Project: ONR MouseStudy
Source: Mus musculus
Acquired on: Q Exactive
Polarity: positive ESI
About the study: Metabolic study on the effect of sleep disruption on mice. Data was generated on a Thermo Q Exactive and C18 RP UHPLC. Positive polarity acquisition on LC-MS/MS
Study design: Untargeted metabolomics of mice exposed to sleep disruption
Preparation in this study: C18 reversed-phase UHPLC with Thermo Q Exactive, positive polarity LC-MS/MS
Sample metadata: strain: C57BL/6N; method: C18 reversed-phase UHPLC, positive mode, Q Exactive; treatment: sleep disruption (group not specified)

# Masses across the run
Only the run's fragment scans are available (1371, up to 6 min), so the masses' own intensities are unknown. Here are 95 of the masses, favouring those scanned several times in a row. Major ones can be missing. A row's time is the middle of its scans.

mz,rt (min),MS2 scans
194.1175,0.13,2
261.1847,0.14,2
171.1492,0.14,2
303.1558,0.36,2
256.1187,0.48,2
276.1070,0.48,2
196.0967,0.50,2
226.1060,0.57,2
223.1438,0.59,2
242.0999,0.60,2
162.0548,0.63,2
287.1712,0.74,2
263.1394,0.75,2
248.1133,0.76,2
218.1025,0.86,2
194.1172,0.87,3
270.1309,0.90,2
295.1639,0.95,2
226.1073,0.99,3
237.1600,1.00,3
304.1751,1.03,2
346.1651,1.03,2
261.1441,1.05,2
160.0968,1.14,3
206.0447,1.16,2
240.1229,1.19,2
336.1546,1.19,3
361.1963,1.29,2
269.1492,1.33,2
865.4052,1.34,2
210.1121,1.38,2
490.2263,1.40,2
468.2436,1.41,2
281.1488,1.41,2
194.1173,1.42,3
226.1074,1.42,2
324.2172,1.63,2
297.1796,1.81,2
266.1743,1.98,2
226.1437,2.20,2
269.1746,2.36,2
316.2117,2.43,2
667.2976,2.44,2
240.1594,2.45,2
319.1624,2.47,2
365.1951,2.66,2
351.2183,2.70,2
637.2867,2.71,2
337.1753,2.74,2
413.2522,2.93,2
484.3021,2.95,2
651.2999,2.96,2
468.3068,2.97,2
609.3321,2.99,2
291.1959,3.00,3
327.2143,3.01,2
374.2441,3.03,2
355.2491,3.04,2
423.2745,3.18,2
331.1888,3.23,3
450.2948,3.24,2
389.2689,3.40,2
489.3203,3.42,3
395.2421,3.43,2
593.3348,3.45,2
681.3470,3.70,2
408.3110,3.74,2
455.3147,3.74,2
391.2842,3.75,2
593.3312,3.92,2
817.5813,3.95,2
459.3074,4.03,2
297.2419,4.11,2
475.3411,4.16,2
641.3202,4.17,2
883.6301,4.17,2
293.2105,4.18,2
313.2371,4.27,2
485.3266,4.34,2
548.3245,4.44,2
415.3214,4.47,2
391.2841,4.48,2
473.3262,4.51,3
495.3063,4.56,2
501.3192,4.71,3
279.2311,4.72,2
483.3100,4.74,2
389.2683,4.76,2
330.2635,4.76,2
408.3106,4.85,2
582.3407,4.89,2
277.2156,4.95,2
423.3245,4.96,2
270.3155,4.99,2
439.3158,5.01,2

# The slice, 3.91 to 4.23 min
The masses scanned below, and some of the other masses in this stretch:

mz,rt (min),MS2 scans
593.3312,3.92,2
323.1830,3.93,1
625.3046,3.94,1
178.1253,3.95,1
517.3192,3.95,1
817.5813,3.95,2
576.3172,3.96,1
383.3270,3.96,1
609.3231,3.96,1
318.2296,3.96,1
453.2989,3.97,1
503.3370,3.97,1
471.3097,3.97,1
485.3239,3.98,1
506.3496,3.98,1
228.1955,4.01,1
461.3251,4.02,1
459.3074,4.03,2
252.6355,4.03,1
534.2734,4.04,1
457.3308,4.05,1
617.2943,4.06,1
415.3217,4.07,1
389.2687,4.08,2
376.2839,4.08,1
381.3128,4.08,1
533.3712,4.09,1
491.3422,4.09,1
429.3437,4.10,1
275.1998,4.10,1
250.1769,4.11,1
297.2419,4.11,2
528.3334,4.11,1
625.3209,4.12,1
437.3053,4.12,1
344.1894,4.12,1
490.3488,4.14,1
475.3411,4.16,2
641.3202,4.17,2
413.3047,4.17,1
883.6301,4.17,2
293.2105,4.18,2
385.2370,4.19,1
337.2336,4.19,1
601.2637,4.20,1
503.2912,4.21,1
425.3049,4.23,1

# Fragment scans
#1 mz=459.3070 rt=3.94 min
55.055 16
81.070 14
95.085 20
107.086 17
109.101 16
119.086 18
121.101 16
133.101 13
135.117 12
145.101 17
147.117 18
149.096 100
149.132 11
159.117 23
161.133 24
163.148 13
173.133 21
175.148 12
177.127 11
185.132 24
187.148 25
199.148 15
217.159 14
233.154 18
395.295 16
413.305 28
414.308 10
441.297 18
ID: Best ion formula, uncertain: C28H43O5+. This scan alone may not settle the call. Estimated probability 0.69.
Annotated peaks: 55.055 C4H7+; 81.070 C6H9+; 95.085 C7H11+; 107.086 C8H11+; 109.101 C8H13+; 119.086 C9H11+; 135.117 C10H15+; 145.101 C11H13+; 147.117 C11H15+; 149.096 C10H13O+; 149.132 C11H17+; 159.117 C12H15+; 161.133 C12H17+; 163.148 C12H19+; 173.133 C13H17+; 175.148 C13H19+; 177.127 C12H17O+; 185.132 C14H17+; 187.148 C14H19+; 199.148 C15H19+; 217.159 C15H21O+; 233.154 C15H21O2+; 395.295 C27H39O2+ (loss of CH2O2 + H2O); 413.305 C27H41O3+ (loss of CH2O2); 441.297 C28H41O4+ (loss of H2O)

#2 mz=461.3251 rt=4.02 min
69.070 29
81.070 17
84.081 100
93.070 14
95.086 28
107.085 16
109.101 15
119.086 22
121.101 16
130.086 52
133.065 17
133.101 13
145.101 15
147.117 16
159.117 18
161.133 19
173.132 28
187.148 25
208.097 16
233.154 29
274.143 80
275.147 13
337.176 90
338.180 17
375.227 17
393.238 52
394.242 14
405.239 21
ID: Low-mass fragments fit 173.132 C13H17+, 161.133 C12H17+, 159.117 C12H15+, 147.117 C11H15+, 145.101 C11H13+, 119.086 C9H11+, 109.101 C8H13+, 107.085 C8H11+, 95.086 C7H11+, 93.070 C7H9+, 84.081 C5H10N+, 81.070 C6H9+, 69.070 C5H9+. Commonly read as 84.081 (lysine or pipecolate immonium), though other structures fit.

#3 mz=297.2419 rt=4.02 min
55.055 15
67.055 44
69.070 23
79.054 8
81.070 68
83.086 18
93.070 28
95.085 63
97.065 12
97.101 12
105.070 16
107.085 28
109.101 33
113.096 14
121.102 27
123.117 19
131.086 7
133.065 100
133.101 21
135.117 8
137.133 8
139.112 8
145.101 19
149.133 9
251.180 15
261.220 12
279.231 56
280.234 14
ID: The ion is C18H33O3+. Estimated probability 1.00.
Annotated peaks: 55.055 C4H7+; 67.055 C5H7+; 69.070 C5H9+; 79.054 C6H7+; 81.070 C6H9+; 83.086 C6H11+; 93.070 C7H9+; 95.085 C7H11+; 97.065 C6H9O+; 97.101 C7H13+; 105.070 C8H9+; 107.085 C8H11+ (loss of C10H22O3); 109.101 C8H13+ (loss of C10H20O3); 113.096 C7H13O+ (loss of C11H20O2); 123.117 C9H15+ (loss of C9H18O3); 131.086 C10H11+; 133.065 C9H9O+; 135.117 C10H15+ (loss of C8H18O3); 137.133 C10H17+ (loss of C8H16O3); 139.112 C9H15O+ (loss of C9H18O2); 145.101 C11H13+; 149.133 C11H17+ (loss of C7H16O3); 261.220 C18H29O+ (loss of 2 H2O); 279.231 C18H31O2+ (loss of H2O)

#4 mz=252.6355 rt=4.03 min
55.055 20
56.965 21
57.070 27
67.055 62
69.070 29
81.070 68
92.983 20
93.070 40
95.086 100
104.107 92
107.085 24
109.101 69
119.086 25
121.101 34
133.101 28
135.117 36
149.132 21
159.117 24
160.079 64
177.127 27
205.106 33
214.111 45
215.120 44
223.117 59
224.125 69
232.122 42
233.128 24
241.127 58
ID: No annotation.

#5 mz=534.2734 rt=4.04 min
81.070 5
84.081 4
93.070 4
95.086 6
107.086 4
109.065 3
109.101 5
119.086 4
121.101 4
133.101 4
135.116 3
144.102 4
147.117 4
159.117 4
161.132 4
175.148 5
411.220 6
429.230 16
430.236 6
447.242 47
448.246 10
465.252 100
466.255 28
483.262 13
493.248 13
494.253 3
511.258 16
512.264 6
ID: Formula candidates: C25H44NO9S+, score 0.20. Low-mass fragments fit 109.101 C8H13+, 95.086 C7H11+.

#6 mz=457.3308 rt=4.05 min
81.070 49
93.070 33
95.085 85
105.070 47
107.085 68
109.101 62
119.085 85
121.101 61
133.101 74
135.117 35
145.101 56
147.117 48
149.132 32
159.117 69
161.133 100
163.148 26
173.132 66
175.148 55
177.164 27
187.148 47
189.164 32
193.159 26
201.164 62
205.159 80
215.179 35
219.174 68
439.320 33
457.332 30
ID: Level 3: related to the [M+H]+ ion of 3-Hydroxy-11-ursen-28,13-olide, CC1CCC23CCC4(C)C5(C)CCC6C(C)(C)C(O)CCC6(C)C5C=CC4(OC2=O)C3C1C, with +O -CH2 (+1.9793 Da). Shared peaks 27, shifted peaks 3. Likely C29H44O4, observed as [M+H]+. The scaffold is a hypothesis.
Annotated peaks: 81.070 C6H9+; 93.070 C7H9+; 95.085 C7H11+; 105.070 C8H9+; 107.085 C8H11+; 109.101 C8H13+; 119.085 C9H11+; 135.117 C10H15+; 145.101 C11H13+; 147.117 C11H15+; 149.132 C11H17+; 159.117 C12H15+; 161.133 C12H17+; 163.148 C12H19+; 173.132 C13H17+; 175.148 C13H19+; 177.164 C13H21+; 187.148 C14H19+; 189.164 C14H21+; 193.159 C13H21O+; 201.164 C15H21+; 205.159 C14H21O+; 215.179 C16H23+; 439.320 C29H43O3+ (loss of H2O); 457.332 C29H45O4+ precursor

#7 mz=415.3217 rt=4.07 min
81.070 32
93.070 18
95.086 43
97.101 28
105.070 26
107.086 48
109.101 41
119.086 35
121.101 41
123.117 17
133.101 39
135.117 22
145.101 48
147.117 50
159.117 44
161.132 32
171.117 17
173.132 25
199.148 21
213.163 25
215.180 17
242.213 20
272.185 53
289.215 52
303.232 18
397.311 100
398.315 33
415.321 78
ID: Ion C27H43O3+, likely [M+H-2H2O]+ of C27H46O5; structure open. Estimated probability 0.71. Likely class: Steroids and steroid derivatives.
Annotated peaks: 81.070 C6H9+; 93.070 C7H9+; 95.086 C7H11+; 97.101 C7H13+; 105.070 C8H9+; 107.086 C8H11+; 109.101 C8H13+; 119.086 C9H11+; 123.117 C9H15+; 135.117 C10H15+; 145.101 C11H13+; 147.117 C11H15+; 159.117 C12H15+; 161.132 C12H17+; 171.117 C13H15+; 173.132 C13H17+; 199.148 C15H19+; 213.163 C16H21+; 215.180 C16H23+; 289.215 C19H29O2+ (loss of C8H14O); 303.232 C20H31O2+ (loss of C7H12O); 397.311 C27H41O2+ (loss of H2O); 415.321 C27H43O3+ precursor
Chance of each structure for C27H46O5 [M+H-2H2O]+: trihydroxycholestanoic acid, CC(CCCC(C)C1CCC2C3C(O)CC4CC(O)CCC4(C)C3CC(O)C12C)C(=O)O: 0.14; not listed: 0.86

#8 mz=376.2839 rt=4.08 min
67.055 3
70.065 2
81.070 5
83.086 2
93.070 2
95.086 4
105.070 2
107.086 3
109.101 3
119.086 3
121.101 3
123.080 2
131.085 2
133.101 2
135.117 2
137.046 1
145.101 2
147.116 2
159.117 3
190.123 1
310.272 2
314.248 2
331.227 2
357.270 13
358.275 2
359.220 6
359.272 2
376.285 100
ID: Best ion formula, uncertain: C23H38NO3+. Estimated probability 0.70.
Annotated peaks: 67.055 C5H7+; 70.065 C4H8N+; 81.070 C6H9+; 83.086 C6H11+; 93.070 C7H9+; 95.086 C7H11+; 105.070 C8H9+; 107.086 C8H11+; 109.101 C8H13+; 119.086 C9H11+; 123.080 C8H11O+; 131.085 C10H11+; 135.117 C10H15+; 145.101 C11H13+; 147.116 C11H15+; 159.117 C12H15+; 190.123 C12H16NO+ (loss of C11H22O2); 310.272 C19H36NO2+ (loss of C4H2O); 314.248 C21H32NO+ (loss of C2H6O2); 331.227 C21H31O3+ (loss of C2H7N); 376.285 C23H38NO3+ precursor

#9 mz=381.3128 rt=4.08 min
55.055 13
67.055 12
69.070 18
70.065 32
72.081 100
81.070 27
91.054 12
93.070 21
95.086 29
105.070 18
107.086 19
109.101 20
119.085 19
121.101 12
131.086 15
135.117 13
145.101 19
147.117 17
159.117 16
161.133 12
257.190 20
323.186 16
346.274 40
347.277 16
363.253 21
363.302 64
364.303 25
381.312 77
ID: Ion C22H41N2O3+, likely [M+H]+ of C22H40N2O3; structure open. Estimated probability 0.87.
Annotated peaks: 55.055 C4H7+; 67.055 C5H7+; 69.070 C5H9+; 70.065 C4H8N+; 72.081 C4H10N+; 81.070 C6H9+; 91.054 C7H7+; 93.070 C7H9+; 95.086 C7H11+; 105.070 C8H9+; 107.086 C8H11+; 109.101 C8H13+; 119.085 C9H11+; 131.086 C10H11+; 135.117 C10H15+; 145.101 C11H13+; 147.117 C11H15+; 159.117 C12H15+; 161.133 C12H17+; 346.274 C22H36NO2+ (loss of H2O + NH3); 363.302 C22H39N2O2+ (loss of H2O); 381.312 C22H41N2O3+ precursor
Chance of each structure for C22H40N2O3 [M+H]+: CCCCCC(O)C=CC1CCC(=O)C1CCCCC(=O)NCCCCN (in silico): 0.10; not listed: 0.90

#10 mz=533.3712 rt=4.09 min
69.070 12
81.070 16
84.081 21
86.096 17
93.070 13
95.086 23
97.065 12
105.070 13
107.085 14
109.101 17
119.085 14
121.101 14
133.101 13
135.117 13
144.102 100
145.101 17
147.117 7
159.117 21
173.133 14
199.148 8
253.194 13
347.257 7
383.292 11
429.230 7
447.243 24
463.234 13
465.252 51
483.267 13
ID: Low-mass fragments fit 173.133 C13H17+, 159.117 C12H15+, 147.117 C11H15+, 145.101 C11H13+, 135.117 C10H15+, 119.085 C9H11+, 109.101 C8H13+, 107.085 C8H11+, 105.070 C8H9+, 95.086 C7H11+, 93.070 C7H9+, 86.096 C5H12N+, 84.081 C5H10N+, 81.070 C6H9+, 69.070 C5H9+. Commonly read as 84.081 (lysine or pipecolate immonium), though other structures fit.

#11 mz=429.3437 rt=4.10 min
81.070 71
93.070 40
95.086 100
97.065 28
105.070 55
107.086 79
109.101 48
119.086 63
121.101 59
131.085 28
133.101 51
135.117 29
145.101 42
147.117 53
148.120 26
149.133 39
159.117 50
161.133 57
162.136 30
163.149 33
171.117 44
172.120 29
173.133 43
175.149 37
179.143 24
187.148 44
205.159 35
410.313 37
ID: Formula candidates: C22H45N4O4+, score 0.19. Low-mass fragments fit 173.133 C13H17+, 171.117 C13H15+, 163.149 C12H19+, 161.133 C12H17+, 159.117 C12H15+, 149.133 C11H17+, 147.117 C11H15+, 145.101 C11H13+, 135.117 C10H15+, 131.085 C10H11+, 119.086 C9H11+, 109.101 C8H13+, 107.086 C8H11+, 105.070 C8H9+, 95.086 C7H11+, 93.070 C7H9+, 81.070 C6H9+.

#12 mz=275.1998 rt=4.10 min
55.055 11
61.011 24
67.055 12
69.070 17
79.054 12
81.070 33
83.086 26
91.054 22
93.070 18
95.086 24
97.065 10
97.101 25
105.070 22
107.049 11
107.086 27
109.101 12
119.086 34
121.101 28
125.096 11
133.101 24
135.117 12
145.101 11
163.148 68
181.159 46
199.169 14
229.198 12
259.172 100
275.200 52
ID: The ion is C18H27O2+. Estimated probability 1.00.
Annotated peaks: 55.055 C4H7+; 67.055 C5H7+; 69.070 C5H9+; 79.054 C6H7+ (loss of C12H20O2); 81.070 C6H9+ (loss of C12H18O2); 83.086 C6H11+ (loss of C12H16O2); 91.054 C7H7+ (loss of C11H20O2); 93.070 C7H9+ (loss of C11H18O2); 95.086 C7H11+ (loss of C11H16O2); 97.065 C6H9O+ (loss of C12H18O); 97.101 C7H13+ (loss of C11H14O2); 105.070 C8H9+ (loss of C10H18O2); 107.049 C7H7O+ (loss of C11H20O); 107.086 C8H11+ (loss of C10H16O2); 109.101 C8H13+ (loss of C10H14O2); 119.086 C9H11+ (loss of C9H16O2); 125.096 C8H13O+ (loss of C10H14O); 135.117 C10H15+ (loss of C8H12O2); 145.101 C11H13+ (loss of C7H14O2); 163.148 C12H19+ (loss of C6H8O2); 181.159 C12H21O+ (loss of C6H6O); 199.169 C12H23O2+ (loss of C6H4); 275.200 C18H27O2+ precursor

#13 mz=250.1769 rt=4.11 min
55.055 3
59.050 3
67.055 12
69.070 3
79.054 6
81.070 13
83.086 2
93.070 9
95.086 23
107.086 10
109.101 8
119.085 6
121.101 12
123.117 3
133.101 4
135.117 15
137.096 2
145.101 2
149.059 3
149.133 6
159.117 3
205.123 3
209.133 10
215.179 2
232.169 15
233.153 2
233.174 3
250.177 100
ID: Best ion formula, uncertain: C13H25NNaO2+. This ion alone may not settle the call. Estimated probability 0.81.
Annotated peaks: 55.055 C4H7+ (loss of C9H18NNaO2); 59.050 C3H7O+ (loss of C10H18NNaO); 67.055 C5H7+ (loss of C8H18NNaO2); 69.070 C5H9+ (loss of C8H16NNaO2); 79.054 C6H7+; 81.070 C6H9+ (loss of C7H16NNaO2); 83.086 C6H11+ (loss of C7H14NNaO2); 93.070 C7H9+; 95.086 C7H11+ (loss of C6H14NNaO2); 107.086 C8H11+; 109.101 C8H13+ (loss of C5H12NNaO2); 119.085 C9H11+; 123.117 C9H15+ (loss of C4H10NNaO2); 135.117 C10H15+; 137.096 C9H13O+; 145.101 C11H13+; 149.133 C11H17+; 159.117 C12H15+; 233.153 C13H22NaO2+ (loss of NH3); 250.177 C13H25NNaO2+ precursor

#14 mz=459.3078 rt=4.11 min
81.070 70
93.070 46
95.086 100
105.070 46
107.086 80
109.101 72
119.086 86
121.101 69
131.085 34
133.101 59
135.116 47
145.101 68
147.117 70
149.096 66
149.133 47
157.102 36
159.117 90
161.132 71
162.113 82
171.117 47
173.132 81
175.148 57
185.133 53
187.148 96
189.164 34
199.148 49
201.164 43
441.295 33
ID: Ion C28H43O5+, likely [M+H]+ of C28H42O5; structure open. This scan alone may not settle the call. Estimated probability 0.72.
Annotated peaks: 81.070 C6H9+; 93.070 C7H9+; 95.086 C7H11+; 105.070 C8H9+; 107.086 C8H11+; 109.101 C8H13+; 119.086 C9H11+; 131.085 C10H11+; 135.116 C10H15+; 145.101 C11H13+; 147.117 C11H15+; 149.096 C10H13O+; 149.133 C11H17+; 157.102 C12H13+; 159.117 C12H15+; 161.132 C12H17+; 171.117 C13H15+; 173.132 C13H17+; 175.148 C13H19+; 185.133 C14H17+; 187.148 C14H19+; 189.164 C14H21+; 199.148 C15H19+; 201.164 C15H21+

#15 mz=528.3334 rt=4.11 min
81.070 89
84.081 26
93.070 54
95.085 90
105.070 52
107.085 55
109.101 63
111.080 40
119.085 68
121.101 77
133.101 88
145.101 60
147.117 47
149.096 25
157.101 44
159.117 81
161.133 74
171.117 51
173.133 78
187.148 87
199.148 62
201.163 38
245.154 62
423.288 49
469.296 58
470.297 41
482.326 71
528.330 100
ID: Ion C31H46NO6+, likely [M+H]+ of C31H45NO6; structure open. This scan alone may not settle the call. Estimated probability 0.76.
Annotated peaks: 81.070 C6H9+; 84.081 C5H10N+; 93.070 C7H9+; 95.085 C7H11+; 105.070 C8H9+; 107.085 C8H11+; 109.101 C8H13+; 111.080 C7H11O+; 119.085 C9H11+; 145.101 C11H13+; 147.117 C11H15+; 149.096 C10H13O+; 157.101 C12H13+; 159.117 C12H15+; 161.133 C12H17+; 171.117 C13H15+; 173.133 C13H17+; 187.148 C14H19+; 199.148 C15H19+; 201.163 C15H21+; 245.154 C16H21O2+; 423.288 C28H39O3+ (loss of C3H7NO3); 469.296 C29H41O5+ (loss of C2H5NO); 482.326 C30H44NO4+ (loss of CH2O2); 528.330 C31H46NO6+ precursor

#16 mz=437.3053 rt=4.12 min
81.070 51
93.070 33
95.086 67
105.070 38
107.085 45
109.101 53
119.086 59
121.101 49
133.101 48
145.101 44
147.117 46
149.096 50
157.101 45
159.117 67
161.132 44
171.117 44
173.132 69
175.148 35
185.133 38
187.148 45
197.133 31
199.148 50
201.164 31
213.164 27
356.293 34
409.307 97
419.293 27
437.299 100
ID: Low-mass fragments fit 173.132 C13H17+, 171.117 C13H15+, 161.132 C12H17+, 159.117 C12H15+, 157.101 C12H13+, 147.117 C11H15+, 145.101 C11H13+, 119.086 C9H11+, 109.101 C8H13+, 107.085 C8H11+, 105.070 C8H9+, 95.086 C7H11+, 93.070 C7H9+, 81.070 C6H9+.

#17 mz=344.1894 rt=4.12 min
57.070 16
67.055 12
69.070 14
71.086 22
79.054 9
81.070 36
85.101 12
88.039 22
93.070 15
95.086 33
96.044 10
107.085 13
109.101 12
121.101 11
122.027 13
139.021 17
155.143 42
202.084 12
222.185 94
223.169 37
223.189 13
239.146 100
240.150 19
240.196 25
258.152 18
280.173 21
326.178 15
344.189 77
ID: Ion C17H30NO4S+, likely [M+H]+ of C17H29NO4S; structure open. Estimated probability 0.77. Likely class: Carboxylic acids and derivatives.
Annotated peaks: 57.070 C4H9+; 67.055 C5H7+; 69.070 C5H9+; 71.086 C5H11+; 79.054 C6H7+; 81.070 C6H9+; 85.101 C6H13+; 88.039 C3H6NO2+; 93.070 C7H9+; 95.086 C7H11+; 96.044 C5H6NO+; 107.085 C8H11+; 109.101 C8H13+; 122.027 C3H8NO2S+; 139.021 C7H7OS+; 155.143 C10H19O+ (loss of C7H11NO3S); 222.185 C14H24NO+ (loss of C3H6O3S); 223.169 C14H23O2+ (loss of C3H7NO2S); 239.146 C14H23OS+ (loss of C3H7NO3); 240.196 C14H26NO2+ (loss of C3H4O2S); 258.152 C13H24NO2S+ (loss of C4H6O2); 280.173 C16H26NOS+ (loss of CH2O2 + H2O); 326.178 C17H28NO3S+ (loss of H2O); 344.189 C17H30NO4S+ precursor

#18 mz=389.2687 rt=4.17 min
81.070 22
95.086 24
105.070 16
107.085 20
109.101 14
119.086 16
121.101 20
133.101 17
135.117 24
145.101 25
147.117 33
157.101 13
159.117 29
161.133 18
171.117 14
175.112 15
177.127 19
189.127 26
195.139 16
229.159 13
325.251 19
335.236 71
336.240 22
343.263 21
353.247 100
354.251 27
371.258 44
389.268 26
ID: The ion is C24H37O4+. Estimated probability 1.00. Likely class: Steroids and steroid derivatives.
Annotated peaks: 81.070 C6H9+; 95.086 C7H11+; 105.070 C8H9+; 107.085 C8H11+; 109.101 C8H13+; 119.086 C9H11+; 135.117 C10H15+; 145.101 C11H13+; 147.117 C11H15+; 157.101 C12H13+; 159.117 C12H15+; 161.133 C12H17+; 171.117 C13H15+; 175.112 C12H15O+; 177.127 C12H17O+; 189.127 C13H17O+; 195.139 C12H19O2+ (loss of C12H18O2); 229.159 C16H21O+ (loss of C8H16O3); 325.251 C23H33O+ (loss of CH2O2 + H2O); 335.236 C24H31O+ (loss of 3 H2O); 343.263 C23H35O2+ (loss of CH2O2); 353.247 C24H33O2+ (loss of 2 H2O); 371.258 C24H35O3+ (loss of H2O); 389.268 C24H37O4+ precursor

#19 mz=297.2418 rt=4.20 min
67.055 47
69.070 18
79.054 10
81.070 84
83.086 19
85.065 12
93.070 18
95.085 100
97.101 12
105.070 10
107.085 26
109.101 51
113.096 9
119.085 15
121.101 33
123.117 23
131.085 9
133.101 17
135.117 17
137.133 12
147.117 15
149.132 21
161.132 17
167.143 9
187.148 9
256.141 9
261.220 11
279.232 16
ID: Tentatively the lipid FA 18:1;O2 (C18H34O4, [M+H-H2O]+). Estimated probability 0.54.
Annotated peaks: 67.055 C5H7+; 69.070 C5H9+; 79.054 C6H7+; 81.070 C6H9+; 83.086 C6H11+; 85.065 C5H9O+; 93.070 C7H9+; 95.085 C7H11+; 97.101 C7H13+; 105.070 C8H9+; 107.085 C8H11+ (loss of C10H22O3); 109.101 C8H13+ (loss of C10H20O3); 113.096 C7H13O+ (loss of C11H20O2); 119.085 C9H11+; 123.117 C9H15+ (loss of C9H18O3); 131.085 C10H11+; 135.117 C10H15+ (loss of C8H18O3); 137.133 C10H17+ (loss of C8H16O3); 147.117 C11H15+; 149.132 C11H17+ (loss of C7H16O3); 161.132 C12H17+; 167.143 C11H19O+ (loss of C7H14O2); 261.220 C18H29O+ (loss of 2 H2O); 279.232 C18H31O2+ (loss of H2O)

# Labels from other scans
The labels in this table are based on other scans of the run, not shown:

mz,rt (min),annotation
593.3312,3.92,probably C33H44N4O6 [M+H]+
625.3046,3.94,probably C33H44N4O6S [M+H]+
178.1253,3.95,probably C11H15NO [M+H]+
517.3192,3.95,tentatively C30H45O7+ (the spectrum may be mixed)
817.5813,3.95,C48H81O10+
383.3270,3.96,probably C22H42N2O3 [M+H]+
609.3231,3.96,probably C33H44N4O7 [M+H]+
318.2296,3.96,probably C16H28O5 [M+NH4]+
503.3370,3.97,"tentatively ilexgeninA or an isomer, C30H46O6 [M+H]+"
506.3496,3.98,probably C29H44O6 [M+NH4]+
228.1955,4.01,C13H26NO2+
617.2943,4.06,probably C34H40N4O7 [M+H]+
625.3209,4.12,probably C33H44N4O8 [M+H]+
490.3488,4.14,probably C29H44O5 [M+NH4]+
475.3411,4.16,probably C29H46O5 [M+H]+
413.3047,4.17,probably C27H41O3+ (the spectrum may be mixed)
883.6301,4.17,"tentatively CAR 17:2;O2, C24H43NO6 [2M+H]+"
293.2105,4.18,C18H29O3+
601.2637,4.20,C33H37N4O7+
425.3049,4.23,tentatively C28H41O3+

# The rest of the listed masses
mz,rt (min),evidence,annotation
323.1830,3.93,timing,probably [M+Na]+ of the molecule that gives 318.2296 (C16H28O5)
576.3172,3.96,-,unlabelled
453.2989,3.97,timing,probably [M+H-2H2O]+ of the molecule that gives 506.3496 (C29H44O6)
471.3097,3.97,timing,probably [M+H-H2O]+ of the molecule that gives 506.3496 (C29H44O6)
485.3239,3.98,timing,probably [M+H-H2O]+ of the molecule that gives 503.3370 (tentatively ilexgeninA or an isomer)
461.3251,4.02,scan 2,unlabelled
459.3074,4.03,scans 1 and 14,probably C28H42O5 [M+H]+
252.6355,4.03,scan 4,unlabelled
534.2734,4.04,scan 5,unlabelled
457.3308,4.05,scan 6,probably C29H44O4 [M+H]+
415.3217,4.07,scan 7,probably C27H46O5 [M+H-2H2O]+
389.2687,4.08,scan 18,C24H37O4+
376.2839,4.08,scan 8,tentatively C23H38NO3+
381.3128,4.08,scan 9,probably C22H40N2O3 [M+H]+
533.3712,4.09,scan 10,unlabelled
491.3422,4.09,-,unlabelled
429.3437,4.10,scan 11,unlabelled
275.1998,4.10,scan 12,C18H27O2+
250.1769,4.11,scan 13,tentatively C13H25NNaO2+
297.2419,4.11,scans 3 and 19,"tentatively FA 18:1;O2, C18H34O4 [M+H-H2O]+"
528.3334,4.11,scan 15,probably C31H45NO6 [M+H]+
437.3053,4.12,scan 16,unlabelled
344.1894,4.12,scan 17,probably C17H29NO4S [M+H]+
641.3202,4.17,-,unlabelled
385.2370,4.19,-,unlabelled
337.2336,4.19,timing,probably [M+Na]+ of the molecule that gives 297.2419 (tentatively FA 18:1;O2)
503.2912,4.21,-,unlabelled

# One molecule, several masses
- At 3.96 min, 2 masses probably come from one molecule, C16H28O5: 318.2296 [M+NH4]+ and 323.1830 [M+Na]+.
- At 3.97 min, 2 masses probably come from one molecule, tentatively ilexgeninA or an isomer (C30H46O6): 503.3370 [M+H]+ and 485.3239 [M+H-H2O]+.
- At 3.98 min, 3 masses probably come from one molecule, C29H44O6: 506.3496 [M+NH4]+, 471.3097 [M+H-H2O]+ and 453.2989 [M+H-2H2O]+.
- At 4.11 min, 2 masses probably come from one molecule, tentatively FA 18:1;O2 (C18H34O4): 297.2419 [M+H-H2O]+ and 337.2336 [M+Na]+.